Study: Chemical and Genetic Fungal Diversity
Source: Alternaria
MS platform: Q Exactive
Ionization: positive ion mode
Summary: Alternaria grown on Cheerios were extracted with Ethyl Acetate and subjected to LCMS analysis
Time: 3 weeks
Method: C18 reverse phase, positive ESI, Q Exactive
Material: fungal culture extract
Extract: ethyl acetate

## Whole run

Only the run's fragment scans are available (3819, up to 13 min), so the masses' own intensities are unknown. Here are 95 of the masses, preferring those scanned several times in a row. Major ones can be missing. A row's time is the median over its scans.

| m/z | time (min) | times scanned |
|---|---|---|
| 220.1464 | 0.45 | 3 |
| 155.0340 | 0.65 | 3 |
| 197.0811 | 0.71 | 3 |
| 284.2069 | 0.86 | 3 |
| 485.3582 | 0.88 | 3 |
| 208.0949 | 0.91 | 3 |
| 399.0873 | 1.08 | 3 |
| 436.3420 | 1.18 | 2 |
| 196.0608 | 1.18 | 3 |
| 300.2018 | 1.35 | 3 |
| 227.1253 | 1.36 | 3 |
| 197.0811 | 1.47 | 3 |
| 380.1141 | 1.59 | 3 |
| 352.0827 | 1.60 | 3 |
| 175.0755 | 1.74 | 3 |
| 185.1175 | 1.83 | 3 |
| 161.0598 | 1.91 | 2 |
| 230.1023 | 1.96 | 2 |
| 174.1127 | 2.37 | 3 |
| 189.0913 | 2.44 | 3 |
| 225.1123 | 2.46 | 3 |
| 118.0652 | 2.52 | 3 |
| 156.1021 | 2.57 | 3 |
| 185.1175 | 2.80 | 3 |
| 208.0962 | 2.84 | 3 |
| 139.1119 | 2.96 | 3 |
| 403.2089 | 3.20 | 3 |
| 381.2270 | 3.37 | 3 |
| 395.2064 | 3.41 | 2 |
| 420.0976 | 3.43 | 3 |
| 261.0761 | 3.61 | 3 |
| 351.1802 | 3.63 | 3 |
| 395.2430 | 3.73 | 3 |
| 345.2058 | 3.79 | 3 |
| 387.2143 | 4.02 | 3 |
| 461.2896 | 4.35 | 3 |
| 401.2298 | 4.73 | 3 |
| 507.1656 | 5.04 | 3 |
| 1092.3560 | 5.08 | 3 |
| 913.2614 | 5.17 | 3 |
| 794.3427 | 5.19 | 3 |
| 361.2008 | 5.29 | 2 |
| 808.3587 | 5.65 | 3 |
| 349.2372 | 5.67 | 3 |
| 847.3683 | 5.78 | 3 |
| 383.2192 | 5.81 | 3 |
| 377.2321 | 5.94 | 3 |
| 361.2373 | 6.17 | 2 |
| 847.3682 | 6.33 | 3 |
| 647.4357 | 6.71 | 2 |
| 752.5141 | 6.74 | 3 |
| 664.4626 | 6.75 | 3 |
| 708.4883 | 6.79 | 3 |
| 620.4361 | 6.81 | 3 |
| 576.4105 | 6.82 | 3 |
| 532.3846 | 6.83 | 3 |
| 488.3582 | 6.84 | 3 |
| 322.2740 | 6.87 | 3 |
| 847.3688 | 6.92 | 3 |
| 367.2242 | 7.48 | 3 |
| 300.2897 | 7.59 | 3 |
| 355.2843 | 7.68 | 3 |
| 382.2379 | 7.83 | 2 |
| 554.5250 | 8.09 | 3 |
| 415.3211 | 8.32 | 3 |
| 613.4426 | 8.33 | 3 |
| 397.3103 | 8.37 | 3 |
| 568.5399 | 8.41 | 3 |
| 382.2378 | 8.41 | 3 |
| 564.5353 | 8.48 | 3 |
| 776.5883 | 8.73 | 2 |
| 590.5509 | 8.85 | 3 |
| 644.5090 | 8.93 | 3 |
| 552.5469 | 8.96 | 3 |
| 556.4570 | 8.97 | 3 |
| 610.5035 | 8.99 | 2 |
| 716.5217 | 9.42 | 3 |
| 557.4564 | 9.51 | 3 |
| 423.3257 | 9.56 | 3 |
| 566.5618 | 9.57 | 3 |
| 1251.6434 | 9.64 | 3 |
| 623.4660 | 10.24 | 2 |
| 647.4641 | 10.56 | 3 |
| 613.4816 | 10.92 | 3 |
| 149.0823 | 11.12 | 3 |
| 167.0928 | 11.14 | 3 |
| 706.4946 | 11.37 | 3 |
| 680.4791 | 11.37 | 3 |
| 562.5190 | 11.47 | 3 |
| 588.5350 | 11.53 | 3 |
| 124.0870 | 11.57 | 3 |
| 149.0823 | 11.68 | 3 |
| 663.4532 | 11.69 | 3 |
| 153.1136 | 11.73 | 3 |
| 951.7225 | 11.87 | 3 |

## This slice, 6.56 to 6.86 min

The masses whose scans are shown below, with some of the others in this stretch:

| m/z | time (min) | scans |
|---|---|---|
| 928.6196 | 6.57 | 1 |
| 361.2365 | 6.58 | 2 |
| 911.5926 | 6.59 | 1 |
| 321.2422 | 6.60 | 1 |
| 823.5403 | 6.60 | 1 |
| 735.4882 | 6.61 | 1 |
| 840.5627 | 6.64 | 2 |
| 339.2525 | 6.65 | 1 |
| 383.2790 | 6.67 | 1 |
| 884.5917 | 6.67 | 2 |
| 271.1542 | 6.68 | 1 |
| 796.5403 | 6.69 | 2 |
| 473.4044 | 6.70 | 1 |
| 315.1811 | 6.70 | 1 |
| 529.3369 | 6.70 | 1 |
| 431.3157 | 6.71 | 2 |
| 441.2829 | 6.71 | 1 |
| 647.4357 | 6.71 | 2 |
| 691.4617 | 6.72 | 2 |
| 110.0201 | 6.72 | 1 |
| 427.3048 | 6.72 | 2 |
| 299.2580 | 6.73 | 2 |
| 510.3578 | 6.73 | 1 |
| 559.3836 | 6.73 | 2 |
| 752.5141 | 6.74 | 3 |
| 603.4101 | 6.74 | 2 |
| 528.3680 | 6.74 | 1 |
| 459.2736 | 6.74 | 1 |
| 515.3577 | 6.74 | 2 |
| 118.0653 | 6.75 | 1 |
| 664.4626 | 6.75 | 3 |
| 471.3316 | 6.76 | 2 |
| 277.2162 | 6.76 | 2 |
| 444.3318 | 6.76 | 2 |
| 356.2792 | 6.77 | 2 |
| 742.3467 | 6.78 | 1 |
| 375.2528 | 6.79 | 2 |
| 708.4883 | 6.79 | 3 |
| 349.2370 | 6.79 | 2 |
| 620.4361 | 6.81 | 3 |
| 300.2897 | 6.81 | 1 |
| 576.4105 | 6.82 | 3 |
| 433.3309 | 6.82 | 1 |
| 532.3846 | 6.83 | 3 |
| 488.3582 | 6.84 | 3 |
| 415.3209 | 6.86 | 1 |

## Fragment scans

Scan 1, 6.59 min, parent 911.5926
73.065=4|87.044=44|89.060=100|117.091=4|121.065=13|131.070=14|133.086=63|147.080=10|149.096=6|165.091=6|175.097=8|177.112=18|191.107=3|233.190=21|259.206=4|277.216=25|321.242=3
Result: [M+H]+ of C46H86O17; a weak lead is CC(C)(C)CC(C)(C)c1ccc(OCCOCCOCCOCCOCCOCCOCCOCCOCCOCCOCCOCCOCCOCCOCCOCCO)cc1 or something close to it. Estimated probability 0.50.
Candidates for C46H86O17 [M+H]+, with the chance of each: CCCCCCCCc1ccc(OCCOCCOCCOCCOCCOCCOCCOCCOCCOCCOCCOCCOCCOCCOCCOCCO)cc1, p=0.13; CC(C)(C)CC(C)(C)c1ccc(OCCOCCOCCOCCOCCOCCOCCOCCOCCOCCOCCOCCOCCOCCOCCOCCO)cc1, p=0.13; none of these, p=0.74
Assigned peaks: 277.216 C18H29O2+; 233.190 C16H25O+; 177.112 C8H17O4+; 175.097 C8H15O4+; 165.091 C10H13O2+; 149.096 C10H13O+; 147.080 C10H11O+; 133.086 C6H13O3+; 131.070 C6H11O3+; 121.065 C8H9O+; 89.060 C4H9O2+; 87.044 C4H7O2+

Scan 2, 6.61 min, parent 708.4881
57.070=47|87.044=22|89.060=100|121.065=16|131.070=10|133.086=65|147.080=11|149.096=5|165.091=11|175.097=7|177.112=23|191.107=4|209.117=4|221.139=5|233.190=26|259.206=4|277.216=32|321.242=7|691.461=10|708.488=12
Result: [M+NH4]+ of C36H66O12, probably Octoxynol-11, CC(C)(C)CC(C)(C)c1ccc(OCCOCCOCCOCCOCCOCCOCCOCCOCCOCCOCCO)cc1. Estimated probability 0.75.
Candidates for C36H66O12 [M+NH4]+, with the chance of each: Octoxynol-11, CC(C)(C)CC(C)(C)c1ccc(OCCOCCOCCOCCOCCOCCOCCOCCOCCOCCOCCO)cc1, p=0.75; CCCCCCCCc1ccc(OCCOCCOCCOCCOCCOCCOCCOCCOCCOCCOCCO)cc1, p=0.03; none of these, p=0.22
Assigned peaks: 708.488 C36H70NO12+ (precursor); 691.461 C36H67O12+; 321.242 C20H33O3+ (piece *CCOCCOCCOc1ccc(C(C)(C)CC(C)(C)C)cc1); 277.216 C18H29O2+ (piece *CCOCCOc1ccc(C(C)(C)CC(C)(C)C)cc1); 233.190 C16H25O+ (piece *CCOc1ccc(C(C)(C)CC(C)(C)C)cc1); 221.139 C10H21O5+ (piece *CCOCCOCCOCCOCCO); 177.112 C8H17O4+ (piece *CCOCCOCCOCCO); 175.097 C8H15O4+; 165.091 C10H13O2+; 149.096 C10H13O+; 147.080 C10H11O+; 133.086 C6H13O3+ (piece *CCOCCOCCO); 131.070 C6H11O3+; 121.065 C8H9O+; 89.060 C4H9O2+ (piece *CCOCCO); 87.044 C4H7O2+; 57.070 C4H9+ (piece *C(C)(C)C)

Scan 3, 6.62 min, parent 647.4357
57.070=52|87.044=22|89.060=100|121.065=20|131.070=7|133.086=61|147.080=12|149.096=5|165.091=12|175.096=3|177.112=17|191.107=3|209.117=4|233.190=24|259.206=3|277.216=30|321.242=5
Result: The ion is C34H63O11+. Estimated probability 0.93. Likely class: Benzene and substituted derivatives.
Assigned peaks: 321.242 C20H33O3+; 277.216 C18H29O2+; 233.190 C16H25O+; 209.117 C12H17O3+; 177.112 C8H17O4+; 165.091 C10H13O2+; 149.096 C10H13O+; 147.080 C10H11O+; 133.086 C6H13O3+; 131.070 C6H11O3+; 121.065 C8H9O+; 89.060 C4H9O2+; 87.044 C4H7O2+; 57.070 C4H9+

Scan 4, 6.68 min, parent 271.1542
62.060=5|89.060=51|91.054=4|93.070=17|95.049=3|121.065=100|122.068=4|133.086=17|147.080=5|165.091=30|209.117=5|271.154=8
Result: The ion is C14H23O5+. May be an in-source fragment. Estimated probability 1.00.
Assigned peaks: 271.154 C14H23O5+ (precursor); 209.117 C12H17O3+; 165.091 C10H13O2+; 147.080 C10H11O+; 133.086 C6H13O3+; 121.065 C8H9O+; 93.070 C7H9+; 89.060 C4H9O2+

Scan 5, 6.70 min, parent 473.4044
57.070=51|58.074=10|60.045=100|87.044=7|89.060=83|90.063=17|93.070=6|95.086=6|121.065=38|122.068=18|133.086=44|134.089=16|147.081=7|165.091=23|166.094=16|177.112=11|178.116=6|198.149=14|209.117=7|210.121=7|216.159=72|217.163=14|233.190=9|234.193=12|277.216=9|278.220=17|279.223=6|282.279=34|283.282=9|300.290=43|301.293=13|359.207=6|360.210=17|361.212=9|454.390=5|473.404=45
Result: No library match. No confident formula. Small ions: 133.086 C6H13O3+, 121.065 C8H9O+, 95.086 C7H11+, 93.070 C7H9+, 89.060 C4H9O2+, 87.044 C4H7O2+, 60.045 C2H6NO+, 57.070 C4H9+.

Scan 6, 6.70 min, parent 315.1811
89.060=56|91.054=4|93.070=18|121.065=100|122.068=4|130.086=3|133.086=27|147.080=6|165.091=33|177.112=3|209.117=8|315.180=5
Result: The ion is C16H27O6+. Estimated probability 1.00. Likely class: Phenol ethers. May be an in-source fragment.
Assigned peaks: 315.180 C16H27O6+ (precursor); 209.117 C12H17O3+; 165.091 C10H13O2+; 147.080 C10H11O+; 133.086 C6H13O3+; 121.065 C8H9O+; 93.070 C7H9+; 91.054 C7H7+; 89.060 C4H9O2+

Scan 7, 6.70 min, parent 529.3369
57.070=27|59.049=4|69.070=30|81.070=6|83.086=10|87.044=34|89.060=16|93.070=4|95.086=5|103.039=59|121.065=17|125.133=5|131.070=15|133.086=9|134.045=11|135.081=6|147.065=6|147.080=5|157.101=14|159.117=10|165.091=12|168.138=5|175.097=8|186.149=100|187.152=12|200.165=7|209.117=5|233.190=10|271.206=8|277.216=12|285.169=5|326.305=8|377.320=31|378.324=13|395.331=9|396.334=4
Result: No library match. No confident formula. Small ions: 159.117 C12H15+, 157.101 C12H13+, 147.065 C6H11O4+, 135.081 C9H11O+, 133.086 C6H13O3+, 131.070 C6H11O3+, 125.133 C9H17+, 121.065 C8H9O+, 103.039 C4H7O3+, 89.060 C4H9O2+, 87.044 C4H7O2+, 83.086 C6H11+, 81.070 C6H9+, 69.070 C5H9+, 57.070 C4H9+.

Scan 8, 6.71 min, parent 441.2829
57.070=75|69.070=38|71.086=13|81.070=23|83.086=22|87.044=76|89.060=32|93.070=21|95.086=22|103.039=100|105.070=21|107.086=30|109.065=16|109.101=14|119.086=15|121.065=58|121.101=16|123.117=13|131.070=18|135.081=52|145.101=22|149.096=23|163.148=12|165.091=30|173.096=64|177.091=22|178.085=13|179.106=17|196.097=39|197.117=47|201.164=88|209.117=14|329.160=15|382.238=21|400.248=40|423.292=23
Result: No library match. No confident formula. Small ions: 163.148 C12H19+, 149.096 C10H13O+, 145.101 C11H13+, 135.081 C9H11O+, 131.070 C6H11O3+, 123.117 C9H15+, 121.065 C8H9O+, 119.086 C9H11+, 109.101 C8H13+, 109.065 C7H9O+, 107.086 C8H11+, 105.070 C8H9+, 103.039 C4H7O3+, 95.086 C7H11+, 93.070 C7H9+, 89.060 C4H9O2+, 87.044 C4H7O2+, 83.086 C6H11+, 81.070 C6H9+, 71.086 C5H11+, 69.070 C5H9+, 57.070 C4H9+.

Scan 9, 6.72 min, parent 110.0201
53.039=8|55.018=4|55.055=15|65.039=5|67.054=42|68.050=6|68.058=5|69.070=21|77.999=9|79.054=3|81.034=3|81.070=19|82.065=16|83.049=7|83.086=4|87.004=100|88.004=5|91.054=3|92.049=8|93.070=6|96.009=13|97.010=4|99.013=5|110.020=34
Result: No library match. No confident formula. Small ions: 65.039 C5H5+.

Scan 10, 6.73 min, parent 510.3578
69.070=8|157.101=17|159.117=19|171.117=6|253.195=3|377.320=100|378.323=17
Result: Ion formula probably C32H48NO4+. Estimated probability 0.88.
Assigned peaks: 377.320 C28H41+; 171.117 C13H15+; 159.117 C12H15+; 157.101 C12H13+; 69.070 C5H9+

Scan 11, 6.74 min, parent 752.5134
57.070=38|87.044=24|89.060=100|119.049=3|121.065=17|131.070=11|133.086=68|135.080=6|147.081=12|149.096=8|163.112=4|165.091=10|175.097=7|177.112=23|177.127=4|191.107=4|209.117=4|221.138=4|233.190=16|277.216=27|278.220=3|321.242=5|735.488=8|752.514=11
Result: [M+NH4]+ of C38H70O13, probably CC(C)(C)CC(C)(C)c1ccc(OCCOCCOCCOCCOCCOCCOCCOCCOCCOCCOCCOCCO)cc1. Estimated probability 0.74. Likely class: Benzene and substituted derivatives.
Candidates for C38H70O13 [M+NH4]+, with the chance of each: CC(C)(C)CC(C)(C)c1ccc(OCCOCCOCCOCCOCCOCCOCCOCCOCCOCCOCCOCCO)cc1, p=0.74; CCCCCCCCc1ccc(OCCOCCOCCOCCOCCOCCOCCOCCOCCOCCOCCOCCO)cc1, p=0.04; none of these, p=0.22
Assigned peaks: 752.514 C38H74NO13+ (precursor); 735.488 C38H71O13+; 321.242 C20H33O3+ (piece *CCOCCOCCOc1ccc(C(C)(C)CC(C)(C)C)cc1); 277.216 C18H29O2+ (piece *CCOCCOc1ccc(C(C)(C)CC(C)(C)C)cc1); 233.190 C16H25O+ (piece *CCOc1ccc(C(C)(C)CC(C)(C)C)cc1); 221.138 C10H21O5+ (piece *CCOCCOCCOCCOCCO); 177.127 C12H17O+; 177.112 C8H17O4+ (piece *CCOCCOCCOCCO); 175.097 C8H15O4+; 165.091 C10H13O2+; 163.112 C11H15O+; 149.096 C10H13O+; 147.081 C10H11O+; 135.080 C9H11O+; 133.086 C6H13O3+ (piece *CCOCCOCCO); 131.070 C6H11O3+; 121.065 C8H9O+; 89.060 C4H9O2+ (piece *CCOCCO); 87.044 C4H7O2+; 57.070 C4H9+ (piece *C(C)(C)C)

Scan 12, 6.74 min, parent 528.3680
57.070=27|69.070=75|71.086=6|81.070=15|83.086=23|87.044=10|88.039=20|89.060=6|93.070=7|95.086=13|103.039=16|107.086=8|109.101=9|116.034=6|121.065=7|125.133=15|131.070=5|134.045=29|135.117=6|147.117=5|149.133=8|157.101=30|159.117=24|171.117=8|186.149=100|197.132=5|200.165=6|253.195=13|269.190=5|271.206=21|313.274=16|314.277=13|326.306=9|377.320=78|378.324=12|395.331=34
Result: Ion formula probably C32H50NO5+. Another ion of the same compound would help confirm this. Estimated probability 0.84.
Assigned peaks: 395.331 C28H43O+; 377.320 C28H41+; 326.306 C20H40NO2+; 313.274 C19H37O3+; 271.206 C19H27O+; 269.190 C19H25O+; 253.195 C19H25+; 200.165 C11H22NO2+; 197.132 C15H17+; 186.149 C10H20NO2+; 171.117 C13H15+; 159.117 C12H15+; 157.101 C12H13+; 149.133 C11H17+; 147.117 C11H15+; 135.117 C10H15+; 134.045 C4H8NO4+; 131.070 C6H11O3+; 125.133 C9H17+; 121.065 C8H9O+; 116.034 C4H6NO3+; 109.101 C8H13+; 107.086 C8H11+; 103.039 C4H7O3+; 95.086 C7H11+; 93.070 C7H9+; 88.039 C3H6NO2+; 87.044 C4H7O2+; 83.086 C6H11+; 81.070 C6H9+; 71.086 C5H11+; 69.070 C5H9+; 57.070 C4H9+

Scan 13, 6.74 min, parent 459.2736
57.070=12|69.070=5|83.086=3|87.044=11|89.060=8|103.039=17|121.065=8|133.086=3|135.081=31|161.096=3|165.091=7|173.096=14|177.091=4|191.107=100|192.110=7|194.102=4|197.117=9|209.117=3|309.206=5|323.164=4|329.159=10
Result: Tentatively CCCCOCCOCC(O)COc1ccc(C(C)(C)c2ccc(OCC3CO3)cc2)cc1 (C27H38O6, [M+H]+). Estimated probability 0.65. Likely class: Benzene and substituted derivatives.
Candidates for C27H38O6 [M+H]+, with the chance of each: CCCCOCCOCC(O)COc1ccc(C(C)(C)c2ccc(OCC3CO3)cc2)cc1, p=0.65; none of these, p=0.35
Assigned peaks: 309.206 C18H29O4+; 197.117 C11H17O3+; 191.107 C12H15O2+; 173.096 C12H13O+; 165.091 C10H13O2+; 135.081 C9H11O+; 121.065 C8H9O+; 103.039 C4H7O3+; 87.044 C4H7O2+; 69.070 C5H9+; 57.070 C4H9+

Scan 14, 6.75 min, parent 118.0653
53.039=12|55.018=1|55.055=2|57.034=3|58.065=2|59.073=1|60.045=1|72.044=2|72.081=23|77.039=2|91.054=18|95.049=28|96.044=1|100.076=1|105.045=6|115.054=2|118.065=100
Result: Ion formula probably C8H8N+.

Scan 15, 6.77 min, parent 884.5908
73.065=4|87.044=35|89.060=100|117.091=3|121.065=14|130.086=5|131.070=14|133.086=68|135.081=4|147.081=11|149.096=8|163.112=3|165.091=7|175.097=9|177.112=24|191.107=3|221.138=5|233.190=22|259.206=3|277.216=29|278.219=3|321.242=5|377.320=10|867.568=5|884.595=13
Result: Tentatively CC(C)(C)CC(C)(C)c1ccc(OCCOCCOCCOCCOCCOCCOCCOCCOCCOCCOCCOCCOCCOCCOCCO)cc1 (C44H82O16, [M+NH4]+). Estimated probability 0.56.
Candidates for C44H82O16 [M+NH4]+, with the chance of each: CC(C)(C)CC(C)(C)c1ccc(OCCOCCOCCOCCOCCOCCOCCOCCOCCOCCOCCOCCOCCOCCOCCO)cc1, p=0.56; none of these, p=0.44
Assigned peaks: 884.595 C44H86NO16+ (precursor); 867.568 C44H83O16+; 377.320 C28H41+; 321.242 C20H33O3+; 277.216 C18H29O2+; 233.190 C16H25O+; 221.138 C10H21O5+; 177.112 C8H17O4+; 175.097 C8H15O4+; 165.091 C10H13O2+; 149.096 C10H13O+; 147.081 C10H11O+; 135.081 C9H11O+; 133.086 C6H13O3+; 131.070 C6H11O3+; 121.065 C8H9O+; 89.060 C4H9O2+; 87.044 C4H7O2+

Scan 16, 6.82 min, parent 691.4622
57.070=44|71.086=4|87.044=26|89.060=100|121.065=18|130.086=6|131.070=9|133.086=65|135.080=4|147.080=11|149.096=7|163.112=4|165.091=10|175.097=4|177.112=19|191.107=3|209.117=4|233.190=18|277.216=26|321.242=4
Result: This mass peaks at the same time as that of scan 2, and together they fit one molecule, C36H66O12, as [M+NH4]+ there and [M+H]+ here. Tentatively Octoxynol-11, CC(C)(C)CC(C)(C)c1ccc(OCCOCCOCCOCCOCCOCCOCCOCCOCCOCCOCCO)cc1 (C36H66O12, [M+H]+). Estimated probability 0.52. Likely class: Benzene and substituted derivatives.
Candidates for C36H66O12 [M+H]+, with the chance of each: Octoxynol-11, CC(C)(C)CC(C)(C)c1ccc(OCCOCCOCCOCCOCCOCCOCCOCCOCCOCCOCCO)cc1, p=0.52; CCCCCCCCc1ccc(OCCOCCOCCOCCOCCOCCOCCOCCOCCOCCOCCO)cc1, p=0.05; none of these, p=0.43
Assigned peaks: 321.242 C20H33O3+; 277.216 C18H29O2+; 233.190 C16H25O+; 177.112 C8H17O4+; 175.097 C8H15O4+; 165.091 C10H13O2+; 149.096 C10H13O+; 147.080 C10H11O+; 133.086 C6H13O3+; 131.070 C6H11O3+; 121.065 C8H9O+; 89.060 C4H9O2+; 87.044 C4H7O2+; 57.070 C4H9+

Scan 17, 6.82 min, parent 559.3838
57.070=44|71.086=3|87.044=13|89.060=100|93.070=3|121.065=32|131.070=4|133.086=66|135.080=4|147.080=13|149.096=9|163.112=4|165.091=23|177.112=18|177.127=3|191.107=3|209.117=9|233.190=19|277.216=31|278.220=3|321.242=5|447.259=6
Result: Tentatively Anapoe-X-114, CC(C)(C)CC(C)(C)c1ccc(OCCOCCOCCOCCOCCOCCOCCOCCO)cc1 (C30H54O9, [M+H]+). Estimated probability 0.70. Likely class: Benzene and substituted derivatives.
Candidates for C30H54O9 [M+H]+, with the chance of each: Anapoe-X-114, CC(C)(C)CC(C)(C)c1ccc(OCCOCCOCCOCCOCCOCCOCCOCCO)cc1, p=0.70; none of these, p=0.30
Assigned peaks: 447.259 C22H39O9+; 321.242 C20H33O3+; 277.216 C18H29O2+; 233.190 C16H25O+; 209.117 C12H17O3+; 177.112 C8H17O4+; 165.091 C10H13O2+; 149.096 C10H13O+; 147.080 C10H11O+; 135.080 C9H11O+; 133.086 C6H13O3+; 131.070 C6H11O3+; 121.065 C8H9O+; 89.060 C4H9O2+; 87.044 C4H7O2+; 57.070 C4H9+

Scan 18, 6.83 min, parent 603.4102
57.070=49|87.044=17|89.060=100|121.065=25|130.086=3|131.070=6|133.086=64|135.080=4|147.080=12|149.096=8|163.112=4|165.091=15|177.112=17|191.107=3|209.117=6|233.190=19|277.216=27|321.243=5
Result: Tentatively Igepal CA, CC(C)(C)CC(C)(C)c1ccc(OCCOCCOCCOCCOCCOCCOCCOCCOCCO)cc1 (C32H58O10, [M+H]+). Estimated probability 0.58. Likely class: Benzene and substituted derivatives.
Candidates for C32H58O10 [M+H]+, with the chance of each: Igepal CA, CC(C)(C)CC(C)(C)c1ccc(OCCOCCOCCOCCOCCOCCOCCOCCOCCO)cc1, p=0.58; none of these, p=0.42
Assigned peaks: 321.243 C20H33O3+; 277.216 C18H29O2+; 233.190 C16H25O+; 209.117 C12H17O3+; 177.112 C8H17O4+; 165.091 C10H13O2+; 149.096 C10H13O+; 147.080 C10H11O+; 135.080 C9H11O+; 133.086 C6H13O3+; 131.070 C6H11O3+; 121.065 C8H9O+; 89.060 C4H9O2+; 87.044 C4H7O2+; 57.070 C4H9+

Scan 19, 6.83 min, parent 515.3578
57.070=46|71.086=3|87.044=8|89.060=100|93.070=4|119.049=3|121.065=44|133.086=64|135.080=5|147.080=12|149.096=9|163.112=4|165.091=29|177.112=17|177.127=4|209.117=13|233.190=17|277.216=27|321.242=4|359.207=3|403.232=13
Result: [M+H]+ of C28H50O8, probably CC(C)(C)CC(C)(C)c1ccc(OCCOCCOCCOCCOCCOCCOCCO)cc1. Estimated probability 0.72. Likely class: Benzene and substituted derivatives.
Candidates for C28H50O8 [M+H]+, with the chance of each: CC(C)(C)CC(C)(C)c1ccc(OCCOCCOCCOCCOCCOCCOCCO)cc1, p=0.72; none of these, p=0.28
Assigned peaks: 403.232 C20H35O8+ (piece *c1ccc(OCCOCCOCCOCCOCCOCCOCCO)cc1); 321.242 C20H33O3+ (piece *CCOCCOCCOc1ccc(C(C)(C)CC(C)(C)C)cc1); 277.216 C18H29O2+ (piece *CCOCCOc1ccc(C(C)(C)CC(C)(C)C)cc1); 233.190 C16H25O+ (piece *CCOc1ccc(C(C)(C)CC(C)(C)C)cc1); 209.117 C12H17O3+; 165.091 C10H13O2+; 149.096 C10H13O+; 147.080 C10H11O+; 135.080 C9H11O+; 121.065 C8H9O+; 93.070 C7H9+; 87.044 C4H7O2+; 57.070 C4H9+ (piece *C(C)(C)C)

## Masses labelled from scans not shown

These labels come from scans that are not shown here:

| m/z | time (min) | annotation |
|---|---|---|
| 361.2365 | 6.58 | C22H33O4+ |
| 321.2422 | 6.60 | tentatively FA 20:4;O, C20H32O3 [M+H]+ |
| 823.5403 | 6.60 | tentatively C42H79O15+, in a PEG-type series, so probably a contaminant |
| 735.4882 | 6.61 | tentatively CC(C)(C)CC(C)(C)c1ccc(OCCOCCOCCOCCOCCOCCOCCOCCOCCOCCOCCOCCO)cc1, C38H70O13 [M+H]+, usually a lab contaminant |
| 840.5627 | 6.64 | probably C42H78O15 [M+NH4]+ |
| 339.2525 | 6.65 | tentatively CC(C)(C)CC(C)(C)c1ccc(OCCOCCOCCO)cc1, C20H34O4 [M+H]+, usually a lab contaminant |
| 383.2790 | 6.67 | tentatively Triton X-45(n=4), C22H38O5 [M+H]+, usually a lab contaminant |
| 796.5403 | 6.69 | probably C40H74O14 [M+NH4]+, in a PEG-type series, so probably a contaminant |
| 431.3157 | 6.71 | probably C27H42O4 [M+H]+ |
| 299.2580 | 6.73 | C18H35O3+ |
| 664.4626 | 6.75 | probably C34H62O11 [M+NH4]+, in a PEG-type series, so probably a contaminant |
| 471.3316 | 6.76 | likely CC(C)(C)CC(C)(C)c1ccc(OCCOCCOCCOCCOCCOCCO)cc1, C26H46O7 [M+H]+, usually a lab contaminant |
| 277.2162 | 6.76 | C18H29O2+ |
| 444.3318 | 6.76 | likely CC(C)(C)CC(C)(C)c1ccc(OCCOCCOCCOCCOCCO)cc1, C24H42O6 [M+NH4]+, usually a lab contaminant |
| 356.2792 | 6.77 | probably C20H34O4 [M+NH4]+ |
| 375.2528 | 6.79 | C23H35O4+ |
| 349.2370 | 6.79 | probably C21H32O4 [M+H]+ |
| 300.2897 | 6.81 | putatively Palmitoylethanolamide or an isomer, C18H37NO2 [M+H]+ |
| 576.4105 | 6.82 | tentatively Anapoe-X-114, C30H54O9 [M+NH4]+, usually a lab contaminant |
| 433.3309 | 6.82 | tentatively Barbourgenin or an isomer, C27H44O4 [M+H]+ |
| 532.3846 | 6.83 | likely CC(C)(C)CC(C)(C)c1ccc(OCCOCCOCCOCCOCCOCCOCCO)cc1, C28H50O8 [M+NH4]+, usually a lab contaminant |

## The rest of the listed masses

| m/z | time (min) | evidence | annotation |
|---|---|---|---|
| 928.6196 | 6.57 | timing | probably [M+NH4]+ of the molecule that gives 911.5926 (C46H86O17), usually a lab contaminant |
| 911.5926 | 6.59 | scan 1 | tentatively CC(C)(C)CC(C)(C)c1ccc(OCCOCCOCCOCCOCCOCCOCCOCCOCCOCCOCCOCCOCCOCCOCCOCCO)cc1 or an isomer, C46H86O17 [M+H]+, usually a lab contaminant |
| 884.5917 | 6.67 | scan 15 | tentatively CC(C)(C)CC(C)(C)c1ccc(OCCOCCOCCOCCOCCOCCOCCOCCOCCOCCOCCOCCOCCOCCOCCO)cc1, C44H82O16 [M+NH4]+, usually a lab contaminant |
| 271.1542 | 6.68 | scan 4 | C14H23O5+ |
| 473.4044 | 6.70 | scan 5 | unknown |
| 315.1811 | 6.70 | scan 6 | C16H27O6+ |
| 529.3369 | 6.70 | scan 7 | unknown |
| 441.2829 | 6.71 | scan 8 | unknown |
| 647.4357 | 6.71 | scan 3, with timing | probably [M+H]+ of the molecule that gives 664.4626 (C34H62O11), in a PEG-type series, so probably a contaminant |
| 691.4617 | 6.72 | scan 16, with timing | probably [M+H]+ of the molecule that gives 708.4883 (likely Octoxynol-11), usually a lab contaminant |
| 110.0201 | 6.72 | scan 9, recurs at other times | unknown (perhaps background, or a peak's tail) |
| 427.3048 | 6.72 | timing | probably [M+H]+ of the molecule that gives 444.3318 (likely CC(C)(C)CC(C)(C)c1ccc(OCCOCCOCCOCCOCCO)cc1), usually a lab contaminant |
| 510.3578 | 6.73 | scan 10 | tentatively C32H48NO4+ |
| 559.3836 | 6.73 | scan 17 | tentatively Anapoe-X-114, C30H54O9 [M+H]+, usually a lab contaminant |
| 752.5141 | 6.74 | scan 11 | likely CC(C)(C)CC(C)(C)c1ccc(OCCOCCOCCOCCOCCOCCOCCOCCOCCOCCOCCOCCO)cc1, C38H70O13 [M+NH4]+, usually a lab contaminant |
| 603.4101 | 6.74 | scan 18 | tentatively Igepal CA, C32H58O10 [M+H]+, usually a lab contaminant |
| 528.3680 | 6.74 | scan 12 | tentatively C32H50NO5+ |
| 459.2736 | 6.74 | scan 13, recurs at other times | tentatively CCCCOCCOCC(O)COc1ccc(C(C)(C)c2ccc(OCC3CO3)cc2)cc1, C27H38O6 [M+H]+, usually a lab contaminant (perhaps background, or a peak's tail) |
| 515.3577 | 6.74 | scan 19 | likely CC(C)(C)CC(C)(C)c1ccc(OCCOCCOCCOCCOCCOCCOCCO)cc1, C28H50O8 [M+H]+, usually a lab contaminant |
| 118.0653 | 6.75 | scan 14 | tentatively C8H8N+ |
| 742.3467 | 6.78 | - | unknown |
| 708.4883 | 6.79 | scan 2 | likely Octoxynol-11, C36H66O12 [M+NH4]+, usually a lab contaminant |
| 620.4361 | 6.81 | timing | probably [M+NH4]+ of the molecule that gives 603.4101 (tentatively Igepal CA), usually a lab contaminant |
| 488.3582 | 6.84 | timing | probably [M+NH4]+ of the molecule that gives 471.3316 (C26H46O7), usually a lab contaminant |
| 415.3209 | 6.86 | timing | probably [M+H-H2O]+ of the molecule that gives 433.3309 (tentatively Barbourgenin or an isomer) |

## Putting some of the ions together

- At 6.59 min, 2 masses probably come from one molecule, tentatively CC(C)(C)CC(C)(C)c1ccc(OCCOCCOCCOCCOCCOCCOCCOCCOCCOCCOCCOCCOCCOCCOCCOCCO)cc1 or an isomer (C46H86O17), usually a lab contaminant: 911.5926 [M+H]+ and 928.6196 [M+NH4]+.
- At 6.74 min, 2 masses probably come from one molecule, tentatively Igepal CA (C32H58O10), usually a lab contaminant: 603.4101 [M+H]+ and 620.4361 [M+NH4]+.
- At 6.75 min, 2 masses probably come from one molecule, C34H62O11, in a PEG-type series, so probably a contaminant: 664.4626 [M+NH4]+ and 647.4357 [M+H]+.
- At 6.76 min, 2 masses probably come from one molecule, likely CC(C)(C)CC(C)(C)c1ccc(OCCOCCOCCOCCOCCOCCO)cc1 (C26H46O7), usually a lab contaminant: 471.3316 [M+H]+ and 488.3582 [M+NH4]+.
- At 6.76 min, 2 masses probably come from one molecule, likely CC(C)(C)CC(C)(C)c1ccc(OCCOCCOCCOCCOCCO)cc1 (C24H42O6), usually a lab contaminant: 444.3318 [M+NH4]+ and 427.3048 [M+H]+.
- At 6.79 min, 2 masses probably come from one molecule, likely Octoxynol-11 (C36H66O12), usually a lab contaminant: 708.4883 [M+NH4]+ and 691.4617 [M+H]+.
- At 6.82 min, 2 masses probably come from one molecule, tentatively Barbourgenin or an isomer (C27H44O4): 433.3309 [M+H]+ and 415.3209 [M+H-H2O]+.